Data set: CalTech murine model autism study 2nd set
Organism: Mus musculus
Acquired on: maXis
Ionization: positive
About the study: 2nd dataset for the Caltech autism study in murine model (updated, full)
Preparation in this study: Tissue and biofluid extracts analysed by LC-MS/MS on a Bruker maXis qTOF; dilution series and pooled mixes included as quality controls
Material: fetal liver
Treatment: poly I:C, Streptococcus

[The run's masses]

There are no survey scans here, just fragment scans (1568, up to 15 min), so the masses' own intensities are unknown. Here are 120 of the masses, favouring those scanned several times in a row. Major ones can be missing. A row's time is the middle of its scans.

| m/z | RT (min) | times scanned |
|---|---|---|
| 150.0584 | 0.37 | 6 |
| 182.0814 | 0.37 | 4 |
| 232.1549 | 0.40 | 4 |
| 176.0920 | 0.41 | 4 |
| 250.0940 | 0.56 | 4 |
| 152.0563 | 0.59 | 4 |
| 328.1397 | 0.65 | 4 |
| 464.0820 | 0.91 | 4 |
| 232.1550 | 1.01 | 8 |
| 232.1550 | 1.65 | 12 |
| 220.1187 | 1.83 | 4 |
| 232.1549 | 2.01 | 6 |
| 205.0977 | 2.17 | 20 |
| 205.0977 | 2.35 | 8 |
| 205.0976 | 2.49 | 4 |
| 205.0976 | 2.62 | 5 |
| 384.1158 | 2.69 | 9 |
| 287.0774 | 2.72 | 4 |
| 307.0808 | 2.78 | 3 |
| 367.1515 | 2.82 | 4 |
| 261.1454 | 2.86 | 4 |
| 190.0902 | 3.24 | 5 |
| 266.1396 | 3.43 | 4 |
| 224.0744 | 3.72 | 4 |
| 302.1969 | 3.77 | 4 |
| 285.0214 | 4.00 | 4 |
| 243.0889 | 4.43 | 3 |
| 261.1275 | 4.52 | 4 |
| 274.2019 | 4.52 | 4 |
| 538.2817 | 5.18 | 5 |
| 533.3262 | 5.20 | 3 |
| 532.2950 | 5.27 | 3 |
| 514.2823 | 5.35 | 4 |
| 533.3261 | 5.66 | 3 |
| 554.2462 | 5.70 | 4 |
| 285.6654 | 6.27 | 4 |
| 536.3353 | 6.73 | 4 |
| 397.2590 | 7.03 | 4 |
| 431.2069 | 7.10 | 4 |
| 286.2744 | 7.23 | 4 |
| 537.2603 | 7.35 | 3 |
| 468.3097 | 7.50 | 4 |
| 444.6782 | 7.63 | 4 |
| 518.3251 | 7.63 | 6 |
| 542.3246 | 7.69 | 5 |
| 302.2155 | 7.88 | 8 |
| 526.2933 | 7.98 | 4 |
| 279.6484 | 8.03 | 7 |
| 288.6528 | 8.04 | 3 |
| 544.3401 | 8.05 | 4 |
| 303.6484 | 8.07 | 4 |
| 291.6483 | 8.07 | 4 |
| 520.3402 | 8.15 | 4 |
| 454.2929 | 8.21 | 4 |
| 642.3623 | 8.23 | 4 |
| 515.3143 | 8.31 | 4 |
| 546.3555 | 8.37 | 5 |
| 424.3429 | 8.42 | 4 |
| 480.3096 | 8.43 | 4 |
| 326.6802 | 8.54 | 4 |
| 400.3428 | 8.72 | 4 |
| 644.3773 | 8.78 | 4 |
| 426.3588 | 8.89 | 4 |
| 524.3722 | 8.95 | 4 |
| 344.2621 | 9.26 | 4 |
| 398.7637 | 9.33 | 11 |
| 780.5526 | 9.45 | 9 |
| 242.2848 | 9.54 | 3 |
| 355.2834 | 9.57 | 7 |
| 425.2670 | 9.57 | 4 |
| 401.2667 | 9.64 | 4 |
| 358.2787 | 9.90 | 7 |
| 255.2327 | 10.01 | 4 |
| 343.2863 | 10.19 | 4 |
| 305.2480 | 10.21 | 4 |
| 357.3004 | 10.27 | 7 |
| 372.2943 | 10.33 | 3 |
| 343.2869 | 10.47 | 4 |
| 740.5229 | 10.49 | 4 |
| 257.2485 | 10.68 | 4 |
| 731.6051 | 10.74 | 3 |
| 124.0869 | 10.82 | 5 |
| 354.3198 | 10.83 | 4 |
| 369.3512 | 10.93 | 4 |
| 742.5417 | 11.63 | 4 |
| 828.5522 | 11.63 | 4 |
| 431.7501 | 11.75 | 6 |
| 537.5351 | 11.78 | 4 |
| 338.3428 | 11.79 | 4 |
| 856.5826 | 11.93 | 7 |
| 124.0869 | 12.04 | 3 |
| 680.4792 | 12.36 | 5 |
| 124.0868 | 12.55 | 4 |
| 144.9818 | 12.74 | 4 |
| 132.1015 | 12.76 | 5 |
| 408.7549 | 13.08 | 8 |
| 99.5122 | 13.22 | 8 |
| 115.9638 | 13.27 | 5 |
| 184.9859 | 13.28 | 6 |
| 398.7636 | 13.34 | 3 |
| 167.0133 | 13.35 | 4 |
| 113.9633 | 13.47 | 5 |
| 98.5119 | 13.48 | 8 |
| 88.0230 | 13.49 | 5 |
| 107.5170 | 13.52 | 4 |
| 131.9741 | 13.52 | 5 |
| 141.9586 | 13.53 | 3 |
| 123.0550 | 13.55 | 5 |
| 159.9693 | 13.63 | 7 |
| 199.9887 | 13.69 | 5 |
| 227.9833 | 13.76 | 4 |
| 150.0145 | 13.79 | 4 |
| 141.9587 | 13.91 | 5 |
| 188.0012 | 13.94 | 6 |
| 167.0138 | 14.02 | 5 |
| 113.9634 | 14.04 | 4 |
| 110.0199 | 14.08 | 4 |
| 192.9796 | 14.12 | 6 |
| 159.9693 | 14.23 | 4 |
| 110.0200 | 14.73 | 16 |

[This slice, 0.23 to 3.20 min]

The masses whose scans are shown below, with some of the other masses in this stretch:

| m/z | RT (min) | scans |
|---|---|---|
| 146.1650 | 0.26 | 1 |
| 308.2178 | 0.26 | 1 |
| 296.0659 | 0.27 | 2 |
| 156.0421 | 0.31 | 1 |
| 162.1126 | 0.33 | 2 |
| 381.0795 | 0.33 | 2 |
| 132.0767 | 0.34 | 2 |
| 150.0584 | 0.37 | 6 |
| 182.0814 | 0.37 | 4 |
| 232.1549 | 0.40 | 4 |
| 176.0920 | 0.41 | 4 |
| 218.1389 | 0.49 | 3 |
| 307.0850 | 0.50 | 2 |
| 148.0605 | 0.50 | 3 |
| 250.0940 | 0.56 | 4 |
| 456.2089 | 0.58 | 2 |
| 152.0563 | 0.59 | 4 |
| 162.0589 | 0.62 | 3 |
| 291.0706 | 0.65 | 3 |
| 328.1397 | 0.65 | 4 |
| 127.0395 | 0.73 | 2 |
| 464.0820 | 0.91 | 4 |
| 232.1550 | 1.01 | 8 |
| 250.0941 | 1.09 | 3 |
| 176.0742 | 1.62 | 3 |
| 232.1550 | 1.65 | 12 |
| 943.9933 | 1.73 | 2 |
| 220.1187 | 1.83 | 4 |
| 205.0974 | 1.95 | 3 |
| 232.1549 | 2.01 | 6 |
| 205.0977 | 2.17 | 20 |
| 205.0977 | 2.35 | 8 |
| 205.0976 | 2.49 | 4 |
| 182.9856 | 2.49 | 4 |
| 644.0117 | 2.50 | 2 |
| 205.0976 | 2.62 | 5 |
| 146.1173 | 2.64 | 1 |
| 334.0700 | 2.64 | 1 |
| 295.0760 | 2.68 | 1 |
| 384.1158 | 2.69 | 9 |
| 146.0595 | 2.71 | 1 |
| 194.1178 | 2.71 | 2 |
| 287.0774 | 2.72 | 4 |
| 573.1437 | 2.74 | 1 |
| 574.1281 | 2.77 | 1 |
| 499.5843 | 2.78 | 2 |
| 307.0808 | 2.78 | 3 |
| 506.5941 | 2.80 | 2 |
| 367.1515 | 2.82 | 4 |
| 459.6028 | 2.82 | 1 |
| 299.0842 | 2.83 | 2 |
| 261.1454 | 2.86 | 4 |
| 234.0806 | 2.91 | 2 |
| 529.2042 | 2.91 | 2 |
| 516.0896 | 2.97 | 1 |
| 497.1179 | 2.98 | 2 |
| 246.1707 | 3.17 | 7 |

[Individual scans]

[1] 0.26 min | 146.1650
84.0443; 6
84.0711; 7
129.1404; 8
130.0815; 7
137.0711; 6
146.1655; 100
Likely formula C7H19N3 ([M+H]+, ion C7H20N3+).

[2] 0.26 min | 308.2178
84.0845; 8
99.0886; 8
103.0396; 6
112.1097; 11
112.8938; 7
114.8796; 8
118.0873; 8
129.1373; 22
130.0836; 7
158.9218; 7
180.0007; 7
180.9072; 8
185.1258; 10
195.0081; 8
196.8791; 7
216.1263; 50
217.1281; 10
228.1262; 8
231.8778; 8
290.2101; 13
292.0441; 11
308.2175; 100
Small ions: 118.0873 C5H12NO2+, 103.0396 C4H7O3+.

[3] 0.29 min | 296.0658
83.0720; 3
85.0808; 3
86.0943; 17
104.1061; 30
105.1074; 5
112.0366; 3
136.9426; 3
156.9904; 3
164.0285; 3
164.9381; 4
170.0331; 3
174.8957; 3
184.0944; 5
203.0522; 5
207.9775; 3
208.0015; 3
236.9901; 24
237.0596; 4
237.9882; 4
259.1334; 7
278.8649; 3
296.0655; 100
Composition C8H20KNO6P+; not identified further. This scan alone may not settle the call.

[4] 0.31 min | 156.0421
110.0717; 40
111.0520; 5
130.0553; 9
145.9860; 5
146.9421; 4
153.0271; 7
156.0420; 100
Ion formula probably C5H11KNO2+. This ion alone may not settle the call.

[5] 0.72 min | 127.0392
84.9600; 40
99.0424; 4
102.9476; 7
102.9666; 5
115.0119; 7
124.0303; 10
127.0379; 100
Ion formula probably C6H7O3+. This scan alone may not settle the call.

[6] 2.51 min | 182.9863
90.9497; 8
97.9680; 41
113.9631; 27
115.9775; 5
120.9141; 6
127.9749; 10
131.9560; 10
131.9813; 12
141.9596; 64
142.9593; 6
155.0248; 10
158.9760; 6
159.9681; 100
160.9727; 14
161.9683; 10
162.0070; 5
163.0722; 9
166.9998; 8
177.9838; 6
Likely inorganic or metal-containing ion.

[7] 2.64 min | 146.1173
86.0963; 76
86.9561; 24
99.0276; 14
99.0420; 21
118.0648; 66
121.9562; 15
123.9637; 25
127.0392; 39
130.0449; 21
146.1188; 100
Composition C7H16NO2+; not identified further.

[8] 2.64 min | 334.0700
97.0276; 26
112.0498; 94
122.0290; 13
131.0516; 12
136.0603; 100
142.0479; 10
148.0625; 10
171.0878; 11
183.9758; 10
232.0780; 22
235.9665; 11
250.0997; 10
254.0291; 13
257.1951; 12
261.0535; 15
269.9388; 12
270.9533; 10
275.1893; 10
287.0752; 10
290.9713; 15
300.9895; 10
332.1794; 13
Small ions: 112.0498 C4H6N3O+. Candidate ion formulas, none certain: C11H16N3O7S+ 0.11.

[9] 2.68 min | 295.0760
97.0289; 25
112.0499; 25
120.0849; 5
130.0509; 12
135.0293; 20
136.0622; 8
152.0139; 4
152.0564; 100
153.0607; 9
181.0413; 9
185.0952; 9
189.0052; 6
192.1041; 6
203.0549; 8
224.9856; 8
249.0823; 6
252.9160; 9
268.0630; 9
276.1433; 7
Small ions: 112.0499 C4H6N3O+, 97.0289 C5H5O2+.

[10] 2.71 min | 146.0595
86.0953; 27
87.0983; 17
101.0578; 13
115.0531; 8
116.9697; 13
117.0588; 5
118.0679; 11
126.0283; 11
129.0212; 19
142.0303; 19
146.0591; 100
Ion formula probably C9H8NO+. May be an in-source fragment.

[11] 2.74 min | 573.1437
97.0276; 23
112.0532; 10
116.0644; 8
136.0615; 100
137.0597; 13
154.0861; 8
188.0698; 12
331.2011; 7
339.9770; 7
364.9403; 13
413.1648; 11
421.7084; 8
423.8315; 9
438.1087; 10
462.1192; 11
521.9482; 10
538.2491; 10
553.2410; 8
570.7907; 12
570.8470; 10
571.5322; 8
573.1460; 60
Ion formula probably C19H26N8O11P+.
Chance of each structure for C19H25N8O11P [M+H]+: Nc1ccn(C2OC(COP(=O)(O)OC3C(O)C(CO)OC3n3cnc4c(N)ncnc43)C(O)C2O)c(=O)n1, p=0.15; Nc1ccn(C2OC(COP(=O)(O)OC3C(CO)OC(n4cnc5c(N)ncnc54)C3O)C(O)C2O)c(=O)n1, p=0.12; CpA, Nc1ccn(C2OC(CO)C(OP(=O)(O)OCC3OC(n4cnc5c(N)ncnc54)C(O)C3O)C2O)c(=O)n1, p=0.11; Nc1ccn(C2OC(CO)C(C(OP(=O)(O)O)C3OC(n4cnc5c(N)ncnc54)C(O)C3O)C2O)c(=O)n1, p=0.04; Nc1ccn(C2OC(CO)C(O)C2OP(=O)(O)OCC2OC(n3cnc4c(N)ncnc43)C(O)C2O)c(=O)n1, p=0.04; not listed, p=0.54
Peak formulas, by exact mass: 97.0276 = C5H5O2+; 413.1648 = C17H25N4O8+; 573.1460 = precursor

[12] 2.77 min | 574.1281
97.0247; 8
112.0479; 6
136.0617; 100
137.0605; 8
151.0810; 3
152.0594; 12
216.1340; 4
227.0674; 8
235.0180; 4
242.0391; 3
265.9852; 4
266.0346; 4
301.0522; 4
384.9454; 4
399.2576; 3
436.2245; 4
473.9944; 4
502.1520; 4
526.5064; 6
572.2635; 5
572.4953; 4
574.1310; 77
[M+H]+ of C19H24N7O12P; a weak lead is Nc1ncnc2c1ncn2C1OC(CO)C(O)C1OP(=O)(O)OCC1OC(n2ccc(=O)[nH]c2=O)C(O)C1O or something close to it.
Peak formulas, by exact mass: 137.0605 = C8H9O2+; 574.1310 = precursor

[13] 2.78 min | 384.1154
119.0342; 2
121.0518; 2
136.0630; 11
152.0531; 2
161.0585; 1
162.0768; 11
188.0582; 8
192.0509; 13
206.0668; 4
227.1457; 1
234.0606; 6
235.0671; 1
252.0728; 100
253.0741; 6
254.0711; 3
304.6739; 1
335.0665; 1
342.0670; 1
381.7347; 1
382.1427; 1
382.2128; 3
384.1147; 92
Putatively S-N6-succinyladenosine (C14H17N5O8, [M+H]+): O=C(O)CC(Nc1ncnc2c1ncn2C1OC(CO)C(O)C1O)C(=O)O.
Peak formulas, by exact mass: 252.0728 = C9H10N5O4+ (*n1cnc2c(NC(CC(=O)O)C(=O)O)ncnc21); 384.1147 = precursor

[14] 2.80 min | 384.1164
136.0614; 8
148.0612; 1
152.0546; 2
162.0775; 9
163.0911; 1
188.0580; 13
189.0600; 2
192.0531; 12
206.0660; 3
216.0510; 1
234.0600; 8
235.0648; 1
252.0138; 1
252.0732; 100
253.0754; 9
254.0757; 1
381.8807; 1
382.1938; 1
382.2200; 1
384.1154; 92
Level 2: S-N6-succinyladenosine | C14H17N5O8 | [M+H]+ | O=C(O)CC(Nc1ncnc2c1ncn2C1OC(CO)C(O)C1O)C(=O)O.
Peak formulas, by exact mass: 162.0775 = C7H8N5+; 192.0531 = C9H8N2O3+•; 234.0600 = C8H12NO7+; 252.0732 = C9H10N5O4+ (*n1cnc2c(NC(CC(=O)O)C(=O)O)ncnc21); 384.1154 = precursor

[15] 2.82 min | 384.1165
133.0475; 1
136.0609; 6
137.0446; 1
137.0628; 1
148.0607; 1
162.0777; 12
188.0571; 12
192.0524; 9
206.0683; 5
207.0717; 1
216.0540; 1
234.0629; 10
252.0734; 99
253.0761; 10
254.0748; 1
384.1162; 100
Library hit: S-N6-succinyladenosine; C14H17N5O8; [M+H]+; O=C(O)CC(Nc1ncnc2c1ncn2C1OC(CO)C(O)C1O)C(=O)O.
Peak formulas, by exact mass: 162.0777 = C7H8N5+; 188.0571 = C8H6N5O+; 192.0524 = C7H6N5O2+; 206.0683 = C8H8N5O2+; 234.0629 = C9H8N5O3+; 252.0734 = C9H10N5O4+ (*n1cnc2c(NC(CC(=O)O)C(=O)O)ncnc21); 384.1162 = precursor

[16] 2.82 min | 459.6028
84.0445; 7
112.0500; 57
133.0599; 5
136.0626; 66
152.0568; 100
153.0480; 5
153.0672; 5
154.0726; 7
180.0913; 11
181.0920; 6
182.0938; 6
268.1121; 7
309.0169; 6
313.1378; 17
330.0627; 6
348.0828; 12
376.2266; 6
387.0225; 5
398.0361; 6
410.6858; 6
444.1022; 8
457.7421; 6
Small ions: 112.0500 C4H6N3O+, 84.0445 C4H6NO+.

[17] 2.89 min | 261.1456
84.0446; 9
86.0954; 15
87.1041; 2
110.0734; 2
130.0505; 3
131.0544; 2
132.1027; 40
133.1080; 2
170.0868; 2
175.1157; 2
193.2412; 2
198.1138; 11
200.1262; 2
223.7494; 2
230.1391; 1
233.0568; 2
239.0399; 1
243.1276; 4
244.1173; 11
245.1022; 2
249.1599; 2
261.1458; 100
Likely formula C11H20N2O5 ([M+H]+, ion C11H21N2O5+).
Peak formulas, by exact mass: 84.0446 = C4H6NO+; 86.0954 = C5H12N+; 130.0505 = C5H8NO3+; 132.1027 = C6H14NO2+; 198.1138 = C10H16NO3+ loss of CH5NO2; 244.1173 = C11H18NO5+ loss of NH3; 261.1458 = precursor

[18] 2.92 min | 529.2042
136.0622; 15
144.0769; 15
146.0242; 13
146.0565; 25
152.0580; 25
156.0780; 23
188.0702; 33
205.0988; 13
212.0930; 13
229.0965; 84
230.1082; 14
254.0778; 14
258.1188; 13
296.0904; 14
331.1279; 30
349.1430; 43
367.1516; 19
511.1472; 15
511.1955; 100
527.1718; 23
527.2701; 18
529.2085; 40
Likely formula C23H32N2O12 ([M+H]+, ion C23H33N2O12+). This scan alone may not settle the call.
Peak formulas, by exact mass: 136.0622 = C7H8N2O+•; 152.0580 = C7H8N2O2+•; 188.0702 = C11H10NO2+; 205.0988 = C11H13N2O2+; 212.0930 = C10H14NO4+; 229.0965 = C13H13N2O2+; 230.1082 = C18H14+•; 254.0778 = C12H14O6+•; 258.1188 = C8H20NO8+; 296.0904 = C14H16O7+•; 331.1279 = C17H19N2O5+; 367.1516 = C17H23N2O7+; 511.1955 = C23H31N2O11+ loss of H2O; 529.2085 = precursor

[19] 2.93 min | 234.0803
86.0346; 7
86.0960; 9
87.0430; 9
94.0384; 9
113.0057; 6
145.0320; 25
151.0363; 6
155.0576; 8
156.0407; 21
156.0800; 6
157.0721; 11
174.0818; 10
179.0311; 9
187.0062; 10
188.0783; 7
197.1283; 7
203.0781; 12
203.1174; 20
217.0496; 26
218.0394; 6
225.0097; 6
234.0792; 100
Small ions: 87.0430 C4H7O2+, 86.0960 C5H12N+. Possible markers: 86.0960 (leucine or isoleucine immonium).

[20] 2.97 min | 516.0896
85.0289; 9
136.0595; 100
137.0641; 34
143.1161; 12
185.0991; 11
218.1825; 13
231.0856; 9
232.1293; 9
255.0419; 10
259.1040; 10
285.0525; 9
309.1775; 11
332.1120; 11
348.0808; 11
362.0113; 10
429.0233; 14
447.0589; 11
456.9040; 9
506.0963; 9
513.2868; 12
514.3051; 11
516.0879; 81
Small ions: 85.0289 C4H5O2+.

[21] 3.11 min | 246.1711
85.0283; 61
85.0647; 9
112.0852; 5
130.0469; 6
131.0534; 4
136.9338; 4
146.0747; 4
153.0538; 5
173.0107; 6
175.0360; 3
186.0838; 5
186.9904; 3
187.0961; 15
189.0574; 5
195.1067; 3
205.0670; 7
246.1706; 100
Composition C12H24NO4+; not identified further.
Peak formulas, by exact mass: 85.0283 = C4H5O2+; 85.0647 = C5H9O+; 187.0961 = C9H15O4+ loss of C3H9N; 246.1706 = precursor

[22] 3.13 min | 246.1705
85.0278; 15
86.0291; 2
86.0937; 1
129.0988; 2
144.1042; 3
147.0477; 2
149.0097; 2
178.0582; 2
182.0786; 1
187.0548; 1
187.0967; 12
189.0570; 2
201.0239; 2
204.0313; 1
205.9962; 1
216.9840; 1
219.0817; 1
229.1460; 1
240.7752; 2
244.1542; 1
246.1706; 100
Composition C12H24NO4+; not identified further.
Peak formulas, by exact mass: 85.0278 = C4H5O2+; 187.0967 = C9H15O4+ loss of C3H9N; 246.1706 = precursor

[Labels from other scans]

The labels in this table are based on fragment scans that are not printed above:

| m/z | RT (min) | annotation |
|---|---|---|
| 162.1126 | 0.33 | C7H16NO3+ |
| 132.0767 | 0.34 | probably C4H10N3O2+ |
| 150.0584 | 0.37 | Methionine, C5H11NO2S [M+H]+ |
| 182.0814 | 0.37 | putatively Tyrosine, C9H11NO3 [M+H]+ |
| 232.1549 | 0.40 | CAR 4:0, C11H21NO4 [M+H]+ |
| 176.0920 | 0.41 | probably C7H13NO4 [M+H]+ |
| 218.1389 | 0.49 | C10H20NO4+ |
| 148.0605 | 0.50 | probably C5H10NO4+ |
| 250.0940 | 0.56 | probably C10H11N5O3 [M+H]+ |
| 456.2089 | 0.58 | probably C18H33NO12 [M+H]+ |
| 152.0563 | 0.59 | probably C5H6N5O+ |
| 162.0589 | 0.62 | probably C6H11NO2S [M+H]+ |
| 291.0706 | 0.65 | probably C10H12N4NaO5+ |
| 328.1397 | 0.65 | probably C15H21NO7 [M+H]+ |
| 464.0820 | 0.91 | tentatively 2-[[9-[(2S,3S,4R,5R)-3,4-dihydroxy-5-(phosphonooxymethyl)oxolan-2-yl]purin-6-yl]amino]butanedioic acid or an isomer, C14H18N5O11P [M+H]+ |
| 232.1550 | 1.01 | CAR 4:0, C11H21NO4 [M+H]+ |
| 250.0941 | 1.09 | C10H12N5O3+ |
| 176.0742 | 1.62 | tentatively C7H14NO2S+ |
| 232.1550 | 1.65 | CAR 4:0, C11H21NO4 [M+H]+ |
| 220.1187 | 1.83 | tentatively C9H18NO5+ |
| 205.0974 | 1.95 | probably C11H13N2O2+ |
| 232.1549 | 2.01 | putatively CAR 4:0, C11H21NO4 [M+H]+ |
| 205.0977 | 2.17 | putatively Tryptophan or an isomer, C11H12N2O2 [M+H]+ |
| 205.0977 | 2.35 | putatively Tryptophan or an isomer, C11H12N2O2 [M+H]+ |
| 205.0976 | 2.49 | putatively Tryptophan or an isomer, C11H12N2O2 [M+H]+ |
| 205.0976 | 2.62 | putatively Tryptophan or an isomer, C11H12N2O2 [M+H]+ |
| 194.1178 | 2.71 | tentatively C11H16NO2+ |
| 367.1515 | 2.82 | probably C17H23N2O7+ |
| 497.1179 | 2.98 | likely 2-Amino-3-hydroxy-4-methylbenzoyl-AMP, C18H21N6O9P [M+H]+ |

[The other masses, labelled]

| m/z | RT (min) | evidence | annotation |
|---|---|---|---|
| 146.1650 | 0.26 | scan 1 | probably C7H19N3 [M+H]+ |
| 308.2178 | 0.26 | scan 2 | unknown |
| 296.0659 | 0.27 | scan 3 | probably C8H20KNO6P+ |
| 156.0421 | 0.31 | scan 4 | tentatively C5H11KNO2+ |
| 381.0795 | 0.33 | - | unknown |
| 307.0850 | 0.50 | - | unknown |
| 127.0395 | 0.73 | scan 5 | tentatively C6H7O3+ |
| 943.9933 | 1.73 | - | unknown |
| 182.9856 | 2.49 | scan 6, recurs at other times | probably an inorganic or metal-containing ion (perhaps background, or a peak's tail) |
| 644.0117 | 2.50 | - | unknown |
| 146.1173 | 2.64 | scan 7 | probably C7H16NO2+ |
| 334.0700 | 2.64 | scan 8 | unknown |
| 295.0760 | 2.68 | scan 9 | unknown |
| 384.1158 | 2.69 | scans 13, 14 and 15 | putatively S-N6-succinyladenosine, C14H17N5O8 [M+H]+ |
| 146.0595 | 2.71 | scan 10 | tentatively C9H8NO+ |
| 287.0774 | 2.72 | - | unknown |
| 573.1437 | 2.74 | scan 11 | tentatively C19H26N8O11P+ |
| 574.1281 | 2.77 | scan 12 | tentatively Nc1ncnc2c1ncn2C1OC(CO)C(O)C1OP(=O)(O)OCC1OC(n2ccc(=O)[nH]c2=O)C(O)C1O or an isomer, C19H24N7O12P [M+H]+ |
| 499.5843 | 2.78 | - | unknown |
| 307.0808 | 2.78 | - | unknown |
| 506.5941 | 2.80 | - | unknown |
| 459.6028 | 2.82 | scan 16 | unknown |
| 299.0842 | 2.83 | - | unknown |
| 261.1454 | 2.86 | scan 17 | probably C11H20N2O5 [M+H]+ |
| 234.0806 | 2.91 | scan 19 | unknown |
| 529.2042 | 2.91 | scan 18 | probably C23H32N2O12 [M+H]+ |
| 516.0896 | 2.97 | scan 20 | unknown |
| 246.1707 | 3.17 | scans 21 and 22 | C12H24NO4+ |